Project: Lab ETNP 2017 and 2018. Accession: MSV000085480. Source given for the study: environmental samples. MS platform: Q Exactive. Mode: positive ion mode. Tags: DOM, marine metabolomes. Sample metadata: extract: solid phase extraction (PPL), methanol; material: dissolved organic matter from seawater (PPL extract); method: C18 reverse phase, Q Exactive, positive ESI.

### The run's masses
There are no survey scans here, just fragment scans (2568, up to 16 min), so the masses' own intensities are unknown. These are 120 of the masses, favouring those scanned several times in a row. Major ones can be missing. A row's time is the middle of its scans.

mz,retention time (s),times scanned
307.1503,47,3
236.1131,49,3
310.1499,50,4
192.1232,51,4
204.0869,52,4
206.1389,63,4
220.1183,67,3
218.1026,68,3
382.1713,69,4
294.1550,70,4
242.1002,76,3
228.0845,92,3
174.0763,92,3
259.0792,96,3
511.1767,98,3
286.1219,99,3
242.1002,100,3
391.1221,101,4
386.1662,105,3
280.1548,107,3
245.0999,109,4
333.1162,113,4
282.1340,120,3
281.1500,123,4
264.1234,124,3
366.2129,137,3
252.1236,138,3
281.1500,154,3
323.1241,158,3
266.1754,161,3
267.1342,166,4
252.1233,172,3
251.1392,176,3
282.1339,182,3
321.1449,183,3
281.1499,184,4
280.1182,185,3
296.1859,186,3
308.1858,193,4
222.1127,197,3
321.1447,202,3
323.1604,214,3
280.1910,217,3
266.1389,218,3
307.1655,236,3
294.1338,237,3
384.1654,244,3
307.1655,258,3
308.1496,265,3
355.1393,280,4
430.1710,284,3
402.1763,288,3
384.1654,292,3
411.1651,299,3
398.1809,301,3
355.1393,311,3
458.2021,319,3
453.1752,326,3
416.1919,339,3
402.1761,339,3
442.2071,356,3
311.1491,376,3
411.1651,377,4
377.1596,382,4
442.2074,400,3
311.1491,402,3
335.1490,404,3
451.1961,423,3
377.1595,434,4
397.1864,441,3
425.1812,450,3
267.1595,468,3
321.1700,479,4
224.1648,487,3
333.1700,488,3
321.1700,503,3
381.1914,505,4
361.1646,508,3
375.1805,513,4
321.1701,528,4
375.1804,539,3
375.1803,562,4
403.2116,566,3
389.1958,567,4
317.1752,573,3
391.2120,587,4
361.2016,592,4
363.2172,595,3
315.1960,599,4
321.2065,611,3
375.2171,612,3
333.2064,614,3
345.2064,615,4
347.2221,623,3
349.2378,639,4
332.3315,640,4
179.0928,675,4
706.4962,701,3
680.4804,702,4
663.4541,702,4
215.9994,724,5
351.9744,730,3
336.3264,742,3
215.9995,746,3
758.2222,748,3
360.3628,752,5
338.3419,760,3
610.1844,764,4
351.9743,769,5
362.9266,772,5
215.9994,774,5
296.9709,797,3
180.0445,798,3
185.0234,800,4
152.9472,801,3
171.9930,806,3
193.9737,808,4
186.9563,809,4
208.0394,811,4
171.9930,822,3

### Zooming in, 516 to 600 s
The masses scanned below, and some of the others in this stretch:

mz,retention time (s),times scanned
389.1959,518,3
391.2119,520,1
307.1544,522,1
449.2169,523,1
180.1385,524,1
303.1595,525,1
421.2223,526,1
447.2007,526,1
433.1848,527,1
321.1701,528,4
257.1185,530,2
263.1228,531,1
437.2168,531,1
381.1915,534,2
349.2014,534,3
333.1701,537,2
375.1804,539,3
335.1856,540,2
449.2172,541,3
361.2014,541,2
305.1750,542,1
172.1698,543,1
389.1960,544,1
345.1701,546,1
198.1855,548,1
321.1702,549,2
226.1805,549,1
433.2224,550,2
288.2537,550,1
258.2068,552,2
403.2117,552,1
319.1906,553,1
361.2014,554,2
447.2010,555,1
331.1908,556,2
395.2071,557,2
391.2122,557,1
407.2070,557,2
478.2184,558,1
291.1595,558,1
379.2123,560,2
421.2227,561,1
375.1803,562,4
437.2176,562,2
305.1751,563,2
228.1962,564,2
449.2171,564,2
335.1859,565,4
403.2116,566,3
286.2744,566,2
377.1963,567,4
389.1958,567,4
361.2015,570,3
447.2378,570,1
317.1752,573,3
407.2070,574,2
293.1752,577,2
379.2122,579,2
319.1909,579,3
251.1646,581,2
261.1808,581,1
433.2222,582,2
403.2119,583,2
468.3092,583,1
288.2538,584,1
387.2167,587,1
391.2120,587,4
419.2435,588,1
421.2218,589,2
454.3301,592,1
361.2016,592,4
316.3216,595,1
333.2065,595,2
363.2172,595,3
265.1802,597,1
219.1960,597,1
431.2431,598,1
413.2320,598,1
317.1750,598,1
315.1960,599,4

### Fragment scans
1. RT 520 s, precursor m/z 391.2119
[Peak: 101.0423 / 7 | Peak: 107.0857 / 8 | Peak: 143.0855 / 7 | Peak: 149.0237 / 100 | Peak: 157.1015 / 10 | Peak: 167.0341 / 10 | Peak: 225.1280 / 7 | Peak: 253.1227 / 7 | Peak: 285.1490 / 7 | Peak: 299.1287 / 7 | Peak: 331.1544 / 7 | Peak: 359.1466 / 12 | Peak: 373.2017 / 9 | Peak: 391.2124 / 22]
Ion formula C22H31O6+; adduct and structure open. Confidence 1.00.
Peak formulas, by exact mass:
  m/z 391.2124 precursor
  m/z 373.2017 C22H29O5+ (H2O lost)
  m/z 331.1544 C19H23O5+ (C3H8O lost)
  m/z 285.1490 C18H21O3+
  m/z 225.1280 C16H17O+
  m/z 167.0341 C8H7O4+
  m/z 157.1015 C12H13+
  m/z 149.0237 C8H5O3+
  m/z 143.0855 C11H11+
  m/z 107.0857 C8H11+

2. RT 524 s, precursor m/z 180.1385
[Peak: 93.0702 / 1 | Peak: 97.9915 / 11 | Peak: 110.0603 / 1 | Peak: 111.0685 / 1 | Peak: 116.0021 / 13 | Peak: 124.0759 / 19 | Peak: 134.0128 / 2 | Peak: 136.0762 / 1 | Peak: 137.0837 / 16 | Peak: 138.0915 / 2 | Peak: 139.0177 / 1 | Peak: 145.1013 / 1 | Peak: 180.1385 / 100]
Ion formula C11H18NO+; adduct and structure open. Confidence 1.00.
Peak formulas, by exact mass:
  m/z 180.1385 precursor
  m/z 138.0915 C8H12NO+ (C3H6 lost)
  m/z 137.0837 C8H11NO+•
  m/z 136.0762 C8H10NO+ (C3H8 lost)
  m/z 124.0759 C7H10NO+ (C4H8 lost)
  m/z 110.0603 C6H8NO+ (C5H10 lost)

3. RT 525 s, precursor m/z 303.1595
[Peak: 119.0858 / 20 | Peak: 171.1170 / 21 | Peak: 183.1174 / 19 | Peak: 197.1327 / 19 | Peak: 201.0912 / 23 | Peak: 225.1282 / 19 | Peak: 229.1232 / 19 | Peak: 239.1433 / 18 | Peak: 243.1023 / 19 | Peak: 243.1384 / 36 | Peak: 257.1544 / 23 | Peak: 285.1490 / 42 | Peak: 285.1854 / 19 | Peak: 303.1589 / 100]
Ion formula C18H23O4+; adduct and structure open. Confidence 1.00.
Peak formulas, by exact mass:
  m/z 303.1589 precursor
  m/z 285.1490 C18H21O3+ (H2O lost)
  m/z 257.1544 C17H21O2+ (CH2O2 lost)
  m/z 243.1384 C16H19O2+ (C2H4O2 lost)
  m/z 243.1023 C15H15O3+ (C3H8O lost)
  m/z 239.1433 C17H19O+ (CH2O2 + H2O lost)
  m/z 229.1232 C15H17O2+ (C3H6O2 lost)
  m/z 225.1282 C16H17O+ (C2H6O3 lost)
  m/z 201.0912 C13H13O2+
  m/z 197.1327 C15H17+
  m/z 183.1174 C14H15+
  m/z 171.1170 C13H15+
  m/z 119.0858 C9H11+

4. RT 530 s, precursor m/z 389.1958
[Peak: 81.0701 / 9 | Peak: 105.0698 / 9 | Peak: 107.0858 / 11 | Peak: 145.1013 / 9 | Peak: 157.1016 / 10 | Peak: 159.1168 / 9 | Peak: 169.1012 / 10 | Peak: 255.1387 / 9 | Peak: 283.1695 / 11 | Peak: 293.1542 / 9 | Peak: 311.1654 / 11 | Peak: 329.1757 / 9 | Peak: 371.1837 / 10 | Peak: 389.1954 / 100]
Ion formula C22H29O6+; adduct and structure open. Confidence 1.00.
Peak formulas, by exact mass:
  m/z 389.1954 precursor
  m/z 329.1757 C20H25O4+ (C2H4O2 lost)
  m/z 311.1654 C20H23O3+ (C2H6O3 lost)
  m/z 293.1542 C20H21O2+
  m/z 283.1695 C19H23O2+
  m/z 255.1387 C17H19O2+
  m/z 169.1012 C13H13+
  m/z 159.1168 C12H15+
  m/z 157.1016 C12H13+
  m/z 145.1013 C11H13+
  m/z 107.0858 C8H11+
  m/z 105.0698 C8H9+
  m/z 81.0701 C6H9+

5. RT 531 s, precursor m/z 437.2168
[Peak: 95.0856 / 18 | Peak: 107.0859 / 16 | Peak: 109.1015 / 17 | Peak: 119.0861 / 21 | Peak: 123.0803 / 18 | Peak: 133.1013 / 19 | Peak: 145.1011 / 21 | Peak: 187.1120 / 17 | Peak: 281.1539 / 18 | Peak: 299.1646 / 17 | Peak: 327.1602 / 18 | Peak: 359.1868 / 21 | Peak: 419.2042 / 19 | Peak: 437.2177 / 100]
Tentative composition C23H33O8+. Confidence 0.71.
Peak formulas, by exact mass:
  m/z 437.2177 precursor
  m/z 359.1868 C21H27O5+ (C2H6O3 lost)
  m/z 327.1602 C20H23O4+
  m/z 299.1646 C19H23O3+
  m/z 187.1120 C13H15O+
  m/z 145.1011 C11H13+
  m/z 133.1013 C10H13+
  m/z 123.0803 C8H11O+
  m/z 119.0861 C9H11+
  m/z 109.1015 C8H13+
  m/z 107.0859 C8H11+
  m/z 95.0856 C7H11+

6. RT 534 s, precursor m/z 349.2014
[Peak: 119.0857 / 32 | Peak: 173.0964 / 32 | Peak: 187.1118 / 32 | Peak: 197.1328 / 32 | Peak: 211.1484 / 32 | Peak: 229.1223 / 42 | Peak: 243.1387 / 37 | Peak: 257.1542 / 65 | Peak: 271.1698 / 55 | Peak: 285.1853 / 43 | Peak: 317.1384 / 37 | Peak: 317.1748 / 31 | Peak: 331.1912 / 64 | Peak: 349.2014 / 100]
Ion formula C20H29O5+; adduct and structure open. Confidence 1.00.
Peak formulas, by exact mass:
  m/z 349.2014 precursor
  m/z 331.1912 C20H27O4+ (H2O lost)
  m/z 317.1748 C19H25O4+ (CH4O lost)
  m/z 285.1853 C19H25O2+ (CH2O2 + H2O lost)
  m/z 271.1698 C18H23O2+ (C2H6O3 lost)
  m/z 257.1542 C17H21O2+ (C3H8O3 lost)
  m/z 243.1387 C16H19O2+
  m/z 229.1223 C15H17O2+
  m/z 211.1484 C16H19+
  m/z 197.1328 C15H17+
  m/z 187.1118 C13H15O+
  m/z 173.0964 C12H13O+
  m/z 119.0857 C9H11+

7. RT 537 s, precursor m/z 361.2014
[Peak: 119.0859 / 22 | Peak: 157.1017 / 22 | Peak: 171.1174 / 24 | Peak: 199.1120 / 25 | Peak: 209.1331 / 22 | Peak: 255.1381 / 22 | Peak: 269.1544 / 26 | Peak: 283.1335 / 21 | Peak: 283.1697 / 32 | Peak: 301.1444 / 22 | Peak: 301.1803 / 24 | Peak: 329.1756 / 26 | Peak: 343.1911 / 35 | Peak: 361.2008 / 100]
Ion formula C21H29O5+; adduct and structure open. Confidence 1.00.
Peak formulas, by exact mass:
  m/z 361.2008 precursor
  m/z 343.1911 C21H27O4+ (H2O lost)
  m/z 329.1756 C20H25O4+ (CH4O lost)
  m/z 301.1803 C19H25O3+ (C2H4O2 lost)
  m/z 301.1444 C18H21O4+ (C3H8O lost)
  m/z 283.1697 C19H23O2+ (C2H6O3 lost)
  m/z 283.1335 C18H19O3+
  m/z 269.1544 C18H21O2+ (C3H8O3 lost)
  m/z 255.1381 C17H19O2+
  m/z 209.1331 C16H17+
  m/z 199.1120 C14H15O+
  m/z 171.1174 C13H15+
  m/z 157.1017 C12H13+
  m/z 119.0859 C9H11+

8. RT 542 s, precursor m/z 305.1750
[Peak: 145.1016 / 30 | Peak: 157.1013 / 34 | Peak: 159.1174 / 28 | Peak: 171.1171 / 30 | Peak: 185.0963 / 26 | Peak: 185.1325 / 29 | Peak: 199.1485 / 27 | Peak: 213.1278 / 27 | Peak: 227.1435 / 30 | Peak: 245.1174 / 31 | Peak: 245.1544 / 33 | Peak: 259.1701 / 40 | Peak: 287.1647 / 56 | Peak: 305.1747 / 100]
Ion formula C18H25O4+; adduct and structure open. Confidence 1.00.
Peak formulas, by exact mass:
  m/z 305.1747 precursor
  m/z 287.1647 C18H23O3+ (H2O lost)
  m/z 259.1701 C17H23O2+ (CH2O2 lost)
  m/z 245.1544 C16H21O2+ (C2H4O2 lost)
  m/z 245.1174 C15H17O3+ (C3H8O lost)
  m/z 227.1435 C16H19O+ (C2H6O3 lost)
  m/z 213.1278 C15H17O+ (C3H8O3 lost)
  m/z 199.1485 C15H19+
  m/z 185.1325 C14H17+
  m/z 185.0963 C13H13O+
  m/z 171.1171 C13H15+
  m/z 159.1174 C12H15+
  m/z 157.1013 C12H13+
  m/z 145.1016 C11H13+

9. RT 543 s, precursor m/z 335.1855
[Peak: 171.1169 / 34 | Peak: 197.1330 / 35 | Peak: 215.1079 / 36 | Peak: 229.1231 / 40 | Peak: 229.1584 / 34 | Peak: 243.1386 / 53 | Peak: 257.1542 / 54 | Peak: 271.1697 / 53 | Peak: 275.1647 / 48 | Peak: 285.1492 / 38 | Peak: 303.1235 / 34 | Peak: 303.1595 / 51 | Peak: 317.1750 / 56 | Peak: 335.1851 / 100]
Ion formula C19H27O5+; adduct and structure open. Confidence 1.00.
Peak formulas, by exact mass:
  m/z 335.1851 precursor
  m/z 317.1750 C19H25O4+ (H2O lost)
  m/z 303.1595 C18H23O4+ (CH4O lost)
  m/z 285.1492 C18H21O3+
  m/z 275.1647 C17H23O3+ (C2H4O2 lost)
  m/z 271.1697 C18H23O2+ (CH2O2 + H2O lost)
  m/z 257.1542 C17H21O2+ (C2H6O3 lost)
  m/z 243.1386 C16H19O2+ (C3H8O3 lost)
  m/z 229.1584 C16H21O+
  m/z 229.1231 C15H17O2+
  m/z 215.1079 C14H15O2+
  m/z 197.1330 C15H17+
  m/z 171.1169 C13H15+

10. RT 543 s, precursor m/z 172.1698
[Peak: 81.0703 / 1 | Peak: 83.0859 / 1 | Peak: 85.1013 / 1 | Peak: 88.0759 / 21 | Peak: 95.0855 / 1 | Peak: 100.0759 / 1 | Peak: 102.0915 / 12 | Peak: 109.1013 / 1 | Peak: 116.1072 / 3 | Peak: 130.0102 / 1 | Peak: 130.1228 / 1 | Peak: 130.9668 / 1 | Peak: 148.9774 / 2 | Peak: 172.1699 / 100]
Ion C10H22NO+, likely [M+H]+ of C10H21NO; structure open. Confidence 1.00.
Chance of each structure for C10H21NO [M+H]+:
  Decanamide, CCCCCCCCCC(N)=O, p=20%
  something else, p=80%
Peak formulas, by exact mass:
  m/z 172.1699 precursor
  m/z 116.1072 C6H14NO+ (C4H8 lost)
  m/z 102.0915 C5H12NO+ (C5H10 lost)
  m/z 88.0759 C4H10NO+ (C6H12 lost)
  m/z 85.1013 C6H13+ (C4H9NO lost)

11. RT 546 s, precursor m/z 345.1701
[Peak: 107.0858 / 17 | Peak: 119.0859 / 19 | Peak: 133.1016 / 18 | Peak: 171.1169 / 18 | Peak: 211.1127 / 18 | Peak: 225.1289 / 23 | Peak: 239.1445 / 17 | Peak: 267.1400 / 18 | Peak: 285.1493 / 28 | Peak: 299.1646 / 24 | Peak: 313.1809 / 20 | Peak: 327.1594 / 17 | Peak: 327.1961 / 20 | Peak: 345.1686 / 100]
Ion formula C20H25O5+; adduct and structure open. Confidence 1.00.
Peak formulas, by exact mass:
  m/z 345.1686 precursor
  m/z 327.1594 C20H23O4+ (H2O lost)
  m/z 299.1646 C19H23O3+ (CH2O2 lost)
  m/z 285.1493 C18H21O3+ (C2H4O2 lost)
  m/z 211.1127 C15H15O+
  m/z 171.1169 C13H15+
  m/z 133.1016 C10H13+
  m/z 119.0859 C9H11+
  m/z 107.0858 C8H11+

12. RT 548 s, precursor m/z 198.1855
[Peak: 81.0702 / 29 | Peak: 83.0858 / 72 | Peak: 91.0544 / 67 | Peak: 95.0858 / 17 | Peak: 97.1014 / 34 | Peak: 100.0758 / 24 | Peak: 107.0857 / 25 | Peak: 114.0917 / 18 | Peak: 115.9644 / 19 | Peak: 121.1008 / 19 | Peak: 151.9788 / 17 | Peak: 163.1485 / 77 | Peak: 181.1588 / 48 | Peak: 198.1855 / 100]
Ion formula C12H24NO+; adduct and structure open. Confidence 1.00.
Peak formulas, by exact mass:
  m/z 198.1855 precursor
  m/z 181.1588 C12H21O+ (NH3 lost)
  m/z 163.1485 C12H19+ (H2O + NH3 lost)
  m/z 121.1008 C9H13+
  m/z 114.0917 C6H12NO+ (C6H12 lost)
  m/z 107.0857 C8H11+
  m/z 100.0758 C5H10NO+ (C7H14 lost)
  m/z 97.1014 C7H13+
  m/z 95.0858 C7H11+
  m/z 91.0544 C7H7+
  m/z 83.0858 C6H11+
  m/z 81.0702 C6H9+

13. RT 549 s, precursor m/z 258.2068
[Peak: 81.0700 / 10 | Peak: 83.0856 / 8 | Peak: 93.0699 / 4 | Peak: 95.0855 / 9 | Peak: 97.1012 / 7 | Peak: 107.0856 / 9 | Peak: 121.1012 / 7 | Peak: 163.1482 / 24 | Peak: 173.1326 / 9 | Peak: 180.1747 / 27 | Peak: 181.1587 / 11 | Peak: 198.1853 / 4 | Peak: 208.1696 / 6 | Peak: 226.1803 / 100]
Ion C14H28NO3+, likely [M+H]+ of C14H27NO3; structure open. Confidence 0.99. Likely class: Fatty Acyls.
Chance of each structure for C14H27NO3 [M+H]+:
  COC(=O)CCCCCCCCCCCC(N)=O (in silico), p=9%
  14-amino-14-oxotetradecanoic acid, NC(=O)CCCCCCCCCCCCC(=O)O (in silico), p=3%
  something else, p=88%
Peak formulas, by exact mass:
  m/z 226.1803 C13H24NO2+ (CH4O lost)
  m/z 208.1696 C13H22NO+
  m/z 198.1853 C12H24NO+ (C2H4O2 lost)
  m/z 181.1587 C12H21O+ (C2H7NO2 lost)
  m/z 180.1747 C12H22N+ (C2H6O3 lost)
  m/z 173.1326 C13H17+
  m/z 163.1482 C12H19+
  m/z 121.1012 C9H13+
  m/z 107.0856 C8H11+
  m/z 97.1012 C7H13+
  m/z 95.0855 C7H11+
  m/z 93.0699 C7H9+
  m/z 83.0856 C6H11+
  m/z 81.0700 C6H9+

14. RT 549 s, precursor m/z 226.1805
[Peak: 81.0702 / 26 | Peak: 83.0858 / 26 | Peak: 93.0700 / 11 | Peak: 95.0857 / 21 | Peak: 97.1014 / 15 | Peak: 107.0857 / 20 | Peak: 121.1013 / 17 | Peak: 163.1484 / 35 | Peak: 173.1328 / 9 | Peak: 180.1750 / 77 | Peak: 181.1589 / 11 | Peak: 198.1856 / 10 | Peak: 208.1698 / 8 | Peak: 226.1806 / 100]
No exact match. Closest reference: Brassylic acid, O=C(O)CCCCCCCCCCCC(=O)O ([M+H-H2O]+ 227.1642), shifted by -0.9840 (+HN -O). Ion formula C13H24NO2+. Likely change: O replaced by NH (such as acid to amide). Treat the relationship as a lead only.
Peak formulas, by exact mass:
  m/z 226.1806 precursor
  m/z 208.1698 C13H22NO+ (H2O lost)
  m/z 181.1589 C12H21O+ (CH3NO lost)
  m/z 180.1750 C12H22N+ (CH2O2 lost)
  m/z 173.1328 C13H17+ (2 H2O + NH3 lost)
  m/z 163.1484 C12H19+ (CH5NO2 lost)
  m/z 121.1013 C9H13+
  m/z 107.0857 C8H11+
  m/z 97.1014 C7H13+
  m/z 95.0857 C7H11+
  m/z 93.0700 C7H9+
  m/z 83.0858 C6H11+
  m/z 81.0702 C6H9+

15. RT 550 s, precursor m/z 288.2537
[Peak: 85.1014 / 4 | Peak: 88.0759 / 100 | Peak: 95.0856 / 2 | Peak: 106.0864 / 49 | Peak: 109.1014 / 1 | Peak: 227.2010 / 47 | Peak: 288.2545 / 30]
C16H33NO3, seen as [M+H]+. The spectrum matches Lauryl diethanolamide, CCCCCCCCCCCC(=O)N(CCO)CCO (MSI level 2). The spectrum does not place double bonds or branches.
Peak formulas, by exact mass:
  m/z 288.2545 precursor
  m/z 227.2010 C14H27O2+ (C2H7NO lost)
  m/z 109.1014 C8H13+
  m/z 106.0864 C4H12NO2+
  m/z 95.0856 C7H11+
  m/z 88.0759 C4H10NO+
  m/z 85.1014 C6H13+

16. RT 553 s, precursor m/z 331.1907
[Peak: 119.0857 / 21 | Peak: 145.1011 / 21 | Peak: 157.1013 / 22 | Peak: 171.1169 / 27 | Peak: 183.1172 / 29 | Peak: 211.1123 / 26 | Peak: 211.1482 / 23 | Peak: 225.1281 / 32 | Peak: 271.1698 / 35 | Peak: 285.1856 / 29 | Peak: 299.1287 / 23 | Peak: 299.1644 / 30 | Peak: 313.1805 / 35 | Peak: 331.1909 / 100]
Ion formula C20H27O4+; adduct and structure open. Confidence 1.00.
Peak formulas, by exact mass:
  m/z 331.1909 precursor
  m/z 313.1805 C20H25O3+ (H2O lost)
  m/z 299.1644 C19H23O3+ (CH4O lost)
  m/z 285.1856 C19H25O2+ (CH2O2 lost)
  m/z 271.1698 C18H23O2+ (C2H4O2 lost)
  m/z 225.1281 C16H17O+
  m/z 211.1482 C16H19+
  m/z 211.1123 C15H15O+
  m/z 183.1172 C14H15+
  m/z 171.1169 C13H15+
  m/z 157.1013 C12H13+
  m/z 145.1011 C11H13+
  m/z 119.0857 C9H11+

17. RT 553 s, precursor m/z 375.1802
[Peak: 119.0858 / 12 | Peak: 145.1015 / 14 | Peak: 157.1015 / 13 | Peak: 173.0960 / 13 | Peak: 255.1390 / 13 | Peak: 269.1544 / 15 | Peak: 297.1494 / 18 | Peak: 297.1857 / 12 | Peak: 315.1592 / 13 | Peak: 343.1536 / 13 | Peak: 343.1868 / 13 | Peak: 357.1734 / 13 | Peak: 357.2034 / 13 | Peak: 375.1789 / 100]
Ion formula C21H27O6+; adduct and structure open. Confidence 0.99.
Peak formulas, by exact mass:
  m/z 375.1789 precursor
  m/z 343.1536 C20H23O5+ (CH4O lost)
  m/z 315.1592 C19H23O4+ (C2H4O2 lost)
  m/z 297.1857 C20H25O2+ (CH2O4 lost)
  m/z 297.1494 C19H21O3+ (C2H6O3 lost)
  m/z 269.1544 C18H21O2+
  m/z 255.1390 C17H19O2+
  m/z 173.0960 C12H13O+
  m/z 157.1015 C12H13+
  m/z 145.1015 C11H13+
  m/z 119.0858 C9H11+

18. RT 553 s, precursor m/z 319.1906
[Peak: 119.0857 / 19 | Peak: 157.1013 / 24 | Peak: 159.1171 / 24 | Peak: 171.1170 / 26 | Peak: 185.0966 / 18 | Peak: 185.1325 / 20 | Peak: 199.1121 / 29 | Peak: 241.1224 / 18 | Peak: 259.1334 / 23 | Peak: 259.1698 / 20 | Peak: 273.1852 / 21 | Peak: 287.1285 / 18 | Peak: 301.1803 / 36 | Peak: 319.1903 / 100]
Ion formula C19H27O4+; adduct and structure open. Confidence 0.99.
Peak formulas, by exact mass:
  m/z 319.1903 precursor
  m/z 301.1803 C19H25O3+ (H2O lost)
  m/z 273.1852 C18H25O2+ (CH2O2 lost)
  m/z 259.1698 C17H23O2+ (C2H4O2 lost)
  m/z 259.1334 C16H19O3+ (C3H8O lost)
  m/z 241.1224 C16H17O2+
  m/z 199.1121 C14H15O+
  m/z 185.1325 C14H17+
  m/z 185.0966 C13H13O+
  m/z 171.1170 C13H15+
  m/z 159.1171 C12H15+
  m/z 157.1013 C12H13+
  m/z 119.0857 C9H11+

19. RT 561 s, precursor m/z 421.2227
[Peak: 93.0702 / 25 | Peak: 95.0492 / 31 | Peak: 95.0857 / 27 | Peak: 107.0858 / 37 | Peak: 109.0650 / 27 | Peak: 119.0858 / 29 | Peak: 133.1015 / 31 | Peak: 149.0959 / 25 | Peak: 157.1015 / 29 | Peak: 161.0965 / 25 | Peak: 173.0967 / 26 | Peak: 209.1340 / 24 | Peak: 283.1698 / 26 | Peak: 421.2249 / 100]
Ion formula C23H33O7+; adduct and structure open. Confidence 1.00.
Peak formulas, by exact mass:
  m/z 421.2249 precursor
  m/z 283.1698 C19H23O2+
  m/z 173.0967 C12H13O+
  m/z 161.0965 C11H13O+
  m/z 157.1015 C12H13+
  m/z 149.0959 C10H13O+
  m/z 133.1015 C10H13+
  m/z 119.0858 C9H11+
  m/z 109.0650 C7H9O+
  m/z 107.0858 C8H11+
  m/z 95.0857 C7H11+
  m/z 95.0492 C6H7O+
  m/z 93.0702 C7H9+

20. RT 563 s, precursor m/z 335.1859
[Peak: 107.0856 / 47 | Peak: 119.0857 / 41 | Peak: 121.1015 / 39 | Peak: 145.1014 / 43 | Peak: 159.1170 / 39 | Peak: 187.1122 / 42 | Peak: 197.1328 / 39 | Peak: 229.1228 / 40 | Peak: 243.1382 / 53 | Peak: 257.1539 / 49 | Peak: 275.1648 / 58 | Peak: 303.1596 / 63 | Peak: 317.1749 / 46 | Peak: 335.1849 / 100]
Ion formula C19H27O5+; adduct and structure open. Confidence 1.00.
Peak formulas, by exact mass:
  m/z 335.1849 precursor
  m/z 317.1749 C19H25O4+ (H2O lost)
  m/z 303.1596 C18H23O4+ (CH4O lost)
  m/z 275.1648 C17H23O3+ (C2H4O2 lost)
  m/z 257.1539 C17H21O2+ (C2H6O3 lost)
  m/z 243.1382 C16H19O2+ (C3H8O3 lost)
  m/z 229.1228 C15H17O2+
  m/z 197.1328 C15H17+
  m/z 187.1122 C13H15O+
  m/z 159.1170 C12H15+
  m/z 145.1014 C11H13+
  m/z 121.1015 C9H13+
  m/z 119.0857 C9H11+
  m/z 107.0856 C8H11+

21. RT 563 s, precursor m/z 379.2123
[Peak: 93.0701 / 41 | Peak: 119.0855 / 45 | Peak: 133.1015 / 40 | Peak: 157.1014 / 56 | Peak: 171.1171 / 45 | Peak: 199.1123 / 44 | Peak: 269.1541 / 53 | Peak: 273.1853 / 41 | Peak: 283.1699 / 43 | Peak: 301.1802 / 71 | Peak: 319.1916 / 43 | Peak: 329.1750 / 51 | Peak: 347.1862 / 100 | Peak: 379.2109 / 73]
Ion formula C21H31O6+; adduct and structure open. Confidence 1.00.
Peak formulas, by exact mass:
  m/z 379.2109 precursor
  m/z 347.1862 C20H27O5+ (CH4O lost)
  m/z 329.1750 C20H25O4+
  m/z 319.1916 C19H27O4+ (C2H4O2 lost)
  m/z 301.1802 C19H25O3+ (C2H6O3 lost)
  m/z 283.1699 C19H23O2+
  m/z 273.1853 C18H25O2+
  m/z 269.1541 C18H21O2+
  m/z 199.1123 C14H15O+
  m/z 171.1171 C13H15+
  m/z 157.1014 C12H13+
  m/z 133.1015 C10H13+
  m/z 119.0855 C9H11+
  m/z 93.0701 C7H9+

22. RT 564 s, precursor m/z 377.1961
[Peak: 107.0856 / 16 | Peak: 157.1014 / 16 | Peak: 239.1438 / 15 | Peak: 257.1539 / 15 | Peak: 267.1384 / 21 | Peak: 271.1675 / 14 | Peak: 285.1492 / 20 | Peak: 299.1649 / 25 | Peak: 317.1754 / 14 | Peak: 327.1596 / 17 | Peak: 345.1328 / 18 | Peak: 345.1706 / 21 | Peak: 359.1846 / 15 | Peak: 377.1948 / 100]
Ion formula C21H29O6+; adduct and structure open. Confidence 1.00. Likely class: Prenol lipids.
Peak formulas, by exact mass:
  m/z 377.1948 precursor
  m/z 359.1846 C21H27O5+ (H2O lost)
  m/z 345.1706 C20H25O5+ (CH4O lost)
  m/z 327.1596 C20H23O4+
  m/z 317.1754 C19H25O4+ (C2H4O2 lost)
  m/z 299.1649 C19H23O3+ (C2H6O3 lost)
  m/z 285.1492 C18H21O3+ (C3H8O3 lost)
  m/z 267.1384 C18H19O2+
  m/z 257.1539 C17H21O2+
  m/z 239.1438 C17H19O+
  m/z 157.1014 C12H13+
  m/z 107.0856 C8H11+

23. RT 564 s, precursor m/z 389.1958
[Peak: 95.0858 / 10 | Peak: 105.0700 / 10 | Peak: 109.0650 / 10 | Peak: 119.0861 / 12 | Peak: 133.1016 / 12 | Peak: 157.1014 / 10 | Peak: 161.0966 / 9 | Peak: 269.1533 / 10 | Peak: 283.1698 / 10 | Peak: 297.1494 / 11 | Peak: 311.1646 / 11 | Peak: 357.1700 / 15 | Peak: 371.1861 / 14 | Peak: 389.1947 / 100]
Ion formula C22H29O6+; adduct and structure open. Confidence 1.00.
Peak formulas, by exact mass:
  m/z 389.1947 precursor
  m/z 371.1861 C22H27O5+ (H2O lost)
  m/z 357.1700 C21H25O5+ (CH4O lost)
  m/z 311.1646 C20H23O3+ (C2H6O3 lost)
  m/z 297.1494 C19H21O3+ (C3H8O3 lost)
  m/z 283.1698 C19H23O2+
  m/z 269.1533 C18H21O2+
  m/z 161.0966 C11H13O+
  m/z 157.1014 C12H13+
  m/z 133.1016 C10H13+
  m/z 119.0861 C9H11+
  m/z 109.0650 C7H9O+
  m/z 105.0700 C8H9+
  m/z 95.0858 C7H11+

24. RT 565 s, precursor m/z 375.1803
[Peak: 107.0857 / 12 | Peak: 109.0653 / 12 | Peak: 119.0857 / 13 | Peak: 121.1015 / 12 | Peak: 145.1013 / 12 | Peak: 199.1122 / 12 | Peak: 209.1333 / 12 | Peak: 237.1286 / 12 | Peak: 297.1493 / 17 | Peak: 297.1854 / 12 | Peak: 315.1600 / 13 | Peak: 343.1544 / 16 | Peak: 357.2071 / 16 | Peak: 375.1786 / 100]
Ion formula C21H27O6+; adduct and structure open. Confidence 0.98.
Peak formulas, by exact mass:
  m/z 375.1786 precursor
  m/z 343.1544 C20H23O5+ (CH4O lost)
  m/z 315.1600 C19H23O4+ (C2H4O2 lost)
  m/z 297.1854 C20H25O2+ (CH2O4 lost)
  m/z 297.1493 C19H21O3+ (C2H6O3 lost)
  m/z 237.1286 C17H17O+
  m/z 209.1333 C16H17+
  m/z 199.1122 C14H15O+
  m/z 145.1013 C11H13+
  m/z 121.1015 C9H13+
  m/z 119.0857 C9H11+
  m/z 109.0653 C7H9O+
  m/z 107.0857 C8H11+

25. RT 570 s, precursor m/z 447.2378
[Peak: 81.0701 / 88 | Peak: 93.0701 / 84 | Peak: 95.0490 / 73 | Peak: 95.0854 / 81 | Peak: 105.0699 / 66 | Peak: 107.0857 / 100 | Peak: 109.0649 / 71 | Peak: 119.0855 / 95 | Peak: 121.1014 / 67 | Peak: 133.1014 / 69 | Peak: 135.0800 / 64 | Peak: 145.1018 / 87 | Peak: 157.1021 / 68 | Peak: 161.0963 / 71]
Ion C25H35O7+, likely [M+H]+ of C25H34O7; structure open. Confidence 0.72.
Peak formulas, by exact mass:
  m/z 161.0963 C11H13O+
  m/z 157.1021 C12H13+
  m/z 145.1018 C11H13+
  m/z 135.0800 C9H11O+
  m/z 133.1014 C10H13+
  m/z 121.1014 C9H13+
  m/z 119.0855 C9H11+
  m/z 109.0649 C7H9O+
  m/z 107.0857 C8H11+
  m/z 105.0699 C8H9+
  m/z 95.0854 C7H11+
  m/z 95.0490 C6H7O+
  m/z 93.0701 C7H9+
  m/z 81.0701 C6H9+

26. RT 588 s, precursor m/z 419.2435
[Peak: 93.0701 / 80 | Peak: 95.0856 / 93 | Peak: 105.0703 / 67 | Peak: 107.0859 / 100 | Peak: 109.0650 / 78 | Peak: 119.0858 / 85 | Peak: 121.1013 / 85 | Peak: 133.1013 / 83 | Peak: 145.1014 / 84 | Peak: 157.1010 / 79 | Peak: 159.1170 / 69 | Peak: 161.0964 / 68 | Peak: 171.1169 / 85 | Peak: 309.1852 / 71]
Ion formula C24H35O6+; adduct and structure open. Confidence 0.99.
Peak formulas, by exact mass:
  m/z 309.1852 C21H25O2+
  m/z 171.1169 C13H15+
  m/z 161.0964 C11H13O+
  m/z 159.1170 C12H15+
  m/z 157.1010 C12H13+
  m/z 145.1014 C11H13+
  m/z 133.1013 C10H13+
  m/z 121.1013 C9H13+
  m/z 119.0858 C9H11+
  m/z 109.0650 C7H9O+
  m/z 107.0859 C8H11+
  m/z 105.0703 C8H9+
  m/z 95.0856 C7H11+
  m/z 93.0701 C7H9+

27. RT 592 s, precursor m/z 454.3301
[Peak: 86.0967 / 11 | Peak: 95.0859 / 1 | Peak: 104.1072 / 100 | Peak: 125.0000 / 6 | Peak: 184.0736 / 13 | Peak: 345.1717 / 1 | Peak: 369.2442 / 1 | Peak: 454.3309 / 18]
Probably LPC O-14:0, C22H48NO6P, as [M+H]+. Confidence 0.80.
Peak formulas, by exact mass:
  m/z 454.3309 precursor
  m/z 184.0736 C5H15NO4P+
  m/z 125.0000 C2H6O4P+
  m/z 104.1072 C5H14NO+
  m/z 86.0967 C5H12N+

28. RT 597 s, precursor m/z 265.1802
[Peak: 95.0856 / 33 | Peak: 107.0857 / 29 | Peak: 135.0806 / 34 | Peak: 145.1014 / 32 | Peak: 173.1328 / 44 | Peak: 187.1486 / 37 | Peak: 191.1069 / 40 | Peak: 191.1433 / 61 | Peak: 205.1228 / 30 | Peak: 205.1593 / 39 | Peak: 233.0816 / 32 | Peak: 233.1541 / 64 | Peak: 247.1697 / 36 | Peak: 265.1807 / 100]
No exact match. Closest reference: 3a-hydroxy-3,5a,9-trimethyl-2H,3H,3aH,4H,5H,5aH,6H,7H,8H,9bH-naphtho[1,2-b]furan-2-one, CC1=C2C3OC(=O)C(C)C3(O)CCC2(C)CCC1 ([M+H]+ 251.1642), shifted by +14.0157 (+CH2). Likely C16H24O3, observed as [M+H]+. The link is tentative.
Peak formulas, by exact mass:
  m/z 265.1807 precursor
  m/z 247.1697 C16H23O2+ (H2O lost)
  m/z 233.1541 C15H21O2+ (CH4O lost)
  m/z 205.1593 C14H21O+ (C2H4O2 lost)
  m/z 191.1433 C13H19O+ (C3H6O2 lost)
  m/z 187.1486 C14H19+ (C2H6O3 lost)
  m/z 173.1328 C13H17+ (C3H8O3 lost)
  m/z 145.1014 C11H13+
  m/z 135.0806 C9H11O+
  m/z 107.0857 C8H11+
  m/z 95.0856 C7H11+

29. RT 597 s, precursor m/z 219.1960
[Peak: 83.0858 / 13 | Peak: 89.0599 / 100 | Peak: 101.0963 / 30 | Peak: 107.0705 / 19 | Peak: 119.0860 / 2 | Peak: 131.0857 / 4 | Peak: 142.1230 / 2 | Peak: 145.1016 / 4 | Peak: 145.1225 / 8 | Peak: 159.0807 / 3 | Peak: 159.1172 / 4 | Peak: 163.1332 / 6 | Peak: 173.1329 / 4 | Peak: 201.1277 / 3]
[M+H]+ of C12H26O3; a weak lead is 1-[2-(2-butoxyethoxy)ethoxy]butane, CCCCOCCOCCOCCCC or something close to it. Confidence 0.51.
Peak formulas, by exact mass:
  m/z 163.1332 C8H19O3+ (C4H8 lost)
  m/z 145.1225 C8H17O2+ (C4H10O lost)
  m/z 107.0705 C4H11O3+
  m/z 101.0963 C6H13O+
  m/z 83.0858 C6H11+

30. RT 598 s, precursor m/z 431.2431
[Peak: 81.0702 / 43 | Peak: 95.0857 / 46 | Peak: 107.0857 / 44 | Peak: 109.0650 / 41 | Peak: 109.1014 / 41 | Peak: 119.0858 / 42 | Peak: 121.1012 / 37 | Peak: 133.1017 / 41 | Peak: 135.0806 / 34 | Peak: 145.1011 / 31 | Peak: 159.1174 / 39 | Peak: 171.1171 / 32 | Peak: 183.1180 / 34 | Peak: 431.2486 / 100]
Ion C25H35O6+, likely [M+H]+ of C25H34O6; structure open. Confidence 0.83.
Chance of each structure for C25H34O6 [M+H]+:
  COC1(C)OC2C(C)=CCC3C(C(C)C)=CC(=O)OC3(C)CCC(C)=C3OC(=O)C1C32, p=24%
  something else, p=76%
Peak formulas, by exact mass:
  m/z 431.2486 precursor
  m/z 183.1180 C14H15+
  m/z 171.1171 C13H15+
  m/z 159.1174 C12H15+
  m/z 145.1011 C11H13+
  m/z 135.0806 C9H11O+
  m/z 133.1017 C10H13+
  m/z 121.1012 C9H13+
  m/z 119.0858 C9H11+
  m/z 109.1014 C8H13+
  m/z 109.0650 C7H9O+
  m/z 107.0857 C8H11+
  m/z 95.0857 C7H11+
  m/z 81.0702 C6H9+

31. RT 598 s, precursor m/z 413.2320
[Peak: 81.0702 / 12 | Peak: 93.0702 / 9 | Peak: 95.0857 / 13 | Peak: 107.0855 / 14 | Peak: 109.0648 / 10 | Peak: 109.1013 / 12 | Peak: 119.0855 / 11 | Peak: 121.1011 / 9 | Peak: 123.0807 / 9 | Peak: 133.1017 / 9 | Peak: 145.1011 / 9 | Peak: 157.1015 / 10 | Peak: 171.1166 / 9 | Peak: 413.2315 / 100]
Appears at about the same time as scan 30, and together they fit one molecule, C25H34O6, as [M+H]+ there and [M+H-H2O]+ here. The ion is then C25H33O5+.
Chance of each structure for C25H32O5 [M+H]+:
  Andiconin B, CC1(C)C(=O)C=CC2(C)C1CCC13CC4(C)C(=O)C(C)(CC21)C31COC(=O)C1C4O, p=11%
  something else, p=89%
Peak formulas, by exact mass:
  m/z 413.2315 precursor
  m/z 171.1166 C13H15+
  m/z 157.1015 C12H13+
  m/z 145.1011 C11H13+
  m/z 133.1017 C10H13+
  m/z 123.0807 C8H11O+
  m/z 121.1011 C9H13+
  m/z 119.0855 C9H11+
  m/z 109.1013 C8H13+
  m/z 109.0648 C7H9O+
  m/z 107.0855 C8H11+
  m/z 95.0857 C7H11+
  m/z 93.0702 C7H9+
  m/z 81.0702 C6H9+

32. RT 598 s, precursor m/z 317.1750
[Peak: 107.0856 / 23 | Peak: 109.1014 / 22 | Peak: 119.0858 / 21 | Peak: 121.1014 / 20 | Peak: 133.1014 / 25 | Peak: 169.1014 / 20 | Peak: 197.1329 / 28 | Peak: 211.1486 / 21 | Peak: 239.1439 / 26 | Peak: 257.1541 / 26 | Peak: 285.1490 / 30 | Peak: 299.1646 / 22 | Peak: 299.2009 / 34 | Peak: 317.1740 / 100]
Ion formula C19H25O4+; adduct and structure open. Confidence 1.00.
Peak formulas, by exact mass:
  m/z 317.1740 precursor
  m/z 299.1646 C19H23O3+ (H2O lost)
  m/z 285.1490 C18H21O3+ (CH4O lost)
  m/z 257.1541 C17H21O2+ (C2H4O2 lost)
  m/z 239.1439 C17H19O+ (C2H6O3 lost)
  m/z 211.1486 C16H19+
  m/z 197.1329 C15H17+
  m/z 169.1014 C13H13+
  m/z 133.1014 C10H13+
  m/z 121.1014 C9H13+
  m/z 119.0858 C9H11+
  m/z 109.1014 C8H13+
  m/z 107.0856 C8H11+

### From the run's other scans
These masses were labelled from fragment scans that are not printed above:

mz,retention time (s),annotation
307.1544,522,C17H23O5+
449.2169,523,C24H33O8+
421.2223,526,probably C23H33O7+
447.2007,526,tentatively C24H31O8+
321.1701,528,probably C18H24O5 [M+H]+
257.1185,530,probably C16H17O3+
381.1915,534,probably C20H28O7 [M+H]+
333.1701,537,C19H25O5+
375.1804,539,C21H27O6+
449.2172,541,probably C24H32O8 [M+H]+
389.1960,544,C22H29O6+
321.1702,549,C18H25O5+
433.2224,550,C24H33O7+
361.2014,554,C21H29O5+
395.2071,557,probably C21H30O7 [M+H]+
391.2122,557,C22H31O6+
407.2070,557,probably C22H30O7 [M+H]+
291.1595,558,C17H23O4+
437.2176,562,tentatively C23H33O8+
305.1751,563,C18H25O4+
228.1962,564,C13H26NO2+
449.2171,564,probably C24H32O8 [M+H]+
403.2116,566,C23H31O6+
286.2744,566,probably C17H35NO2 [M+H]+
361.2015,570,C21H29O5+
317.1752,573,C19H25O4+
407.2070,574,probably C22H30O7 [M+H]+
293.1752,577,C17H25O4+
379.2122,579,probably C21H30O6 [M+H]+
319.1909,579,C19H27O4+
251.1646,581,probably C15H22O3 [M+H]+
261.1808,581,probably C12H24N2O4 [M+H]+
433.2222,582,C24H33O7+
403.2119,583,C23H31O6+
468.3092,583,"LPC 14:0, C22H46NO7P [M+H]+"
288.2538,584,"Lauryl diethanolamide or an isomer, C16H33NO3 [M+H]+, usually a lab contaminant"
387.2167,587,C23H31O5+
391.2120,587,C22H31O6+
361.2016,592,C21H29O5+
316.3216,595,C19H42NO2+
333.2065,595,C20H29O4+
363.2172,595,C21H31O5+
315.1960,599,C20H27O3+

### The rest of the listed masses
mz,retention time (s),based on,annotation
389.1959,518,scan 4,C22H29O6+
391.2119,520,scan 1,C22H31O6+
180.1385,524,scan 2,C11H18NO+
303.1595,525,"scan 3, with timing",probably [M+H-H2O]+ of the molecule that gives 321.1701 (C18H24O5)
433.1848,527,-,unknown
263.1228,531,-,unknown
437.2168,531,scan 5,tentatively C23H33O8+
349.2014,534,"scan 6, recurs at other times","C20H29O5+ (perhaps background, or a peak's tail)"
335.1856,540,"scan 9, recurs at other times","C19H27O5+ (perhaps background, or a peak's tail)"
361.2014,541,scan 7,C21H29O5+
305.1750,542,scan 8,C18H25O4+
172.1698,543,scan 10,probably C10H21NO [M+H]+
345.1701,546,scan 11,C20H25O5+
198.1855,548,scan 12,C12H24NO+
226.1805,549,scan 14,C13H24NO2+
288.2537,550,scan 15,"putatively Lauryl diethanolamide or an isomer, C16H33NO3 [M+H]+, usually a lab contaminant"
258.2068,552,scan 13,probably C14H27NO3 [M+H]+
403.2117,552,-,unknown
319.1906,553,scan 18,C19H27O4+
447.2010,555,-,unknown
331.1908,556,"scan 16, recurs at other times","C20H27O4+ (perhaps background, or a peak's tail)"
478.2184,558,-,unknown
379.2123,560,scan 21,C21H31O6+
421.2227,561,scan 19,C23H33O7+
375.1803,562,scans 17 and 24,C21H27O6+
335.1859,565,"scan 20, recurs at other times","C19H27O5+ (perhaps background, or a peak's tail)"
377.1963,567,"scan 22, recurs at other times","C21H29O6+ (perhaps background, or a peak's tail)"
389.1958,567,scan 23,C22H29O6+
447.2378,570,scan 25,probably C25H34O7 [M+H]+
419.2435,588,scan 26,C24H35O6+
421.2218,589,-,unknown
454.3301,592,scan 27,"likely LPC O-14:0, C22H48NO6P [M+H]+"
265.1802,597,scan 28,probably C16H24O3 [M+H]+
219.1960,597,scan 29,"tentatively 1-[2-(2-butoxyethoxy)ethoxy]butane or an isomer, C12H26O3 [M+H]+, usually a lab contaminant"
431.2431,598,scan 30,probably C25H34O6 [M+H]+
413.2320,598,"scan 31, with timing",probably [M+H-H2O]+ of the molecule that gives 431.2431 (C25H34O6)
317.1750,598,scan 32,C19H25O4+

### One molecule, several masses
- At 528 s, 2 masses probably come from one molecule, C18H24O5: 321.1701 [M+H]+ and 303.1595 [M+H-H2O]+.
- At 598 s, 2 masses probably come from one molecule, C25H34O6: 431.2431 [M+H]+ and 413.2320 [M+H-H2O]+.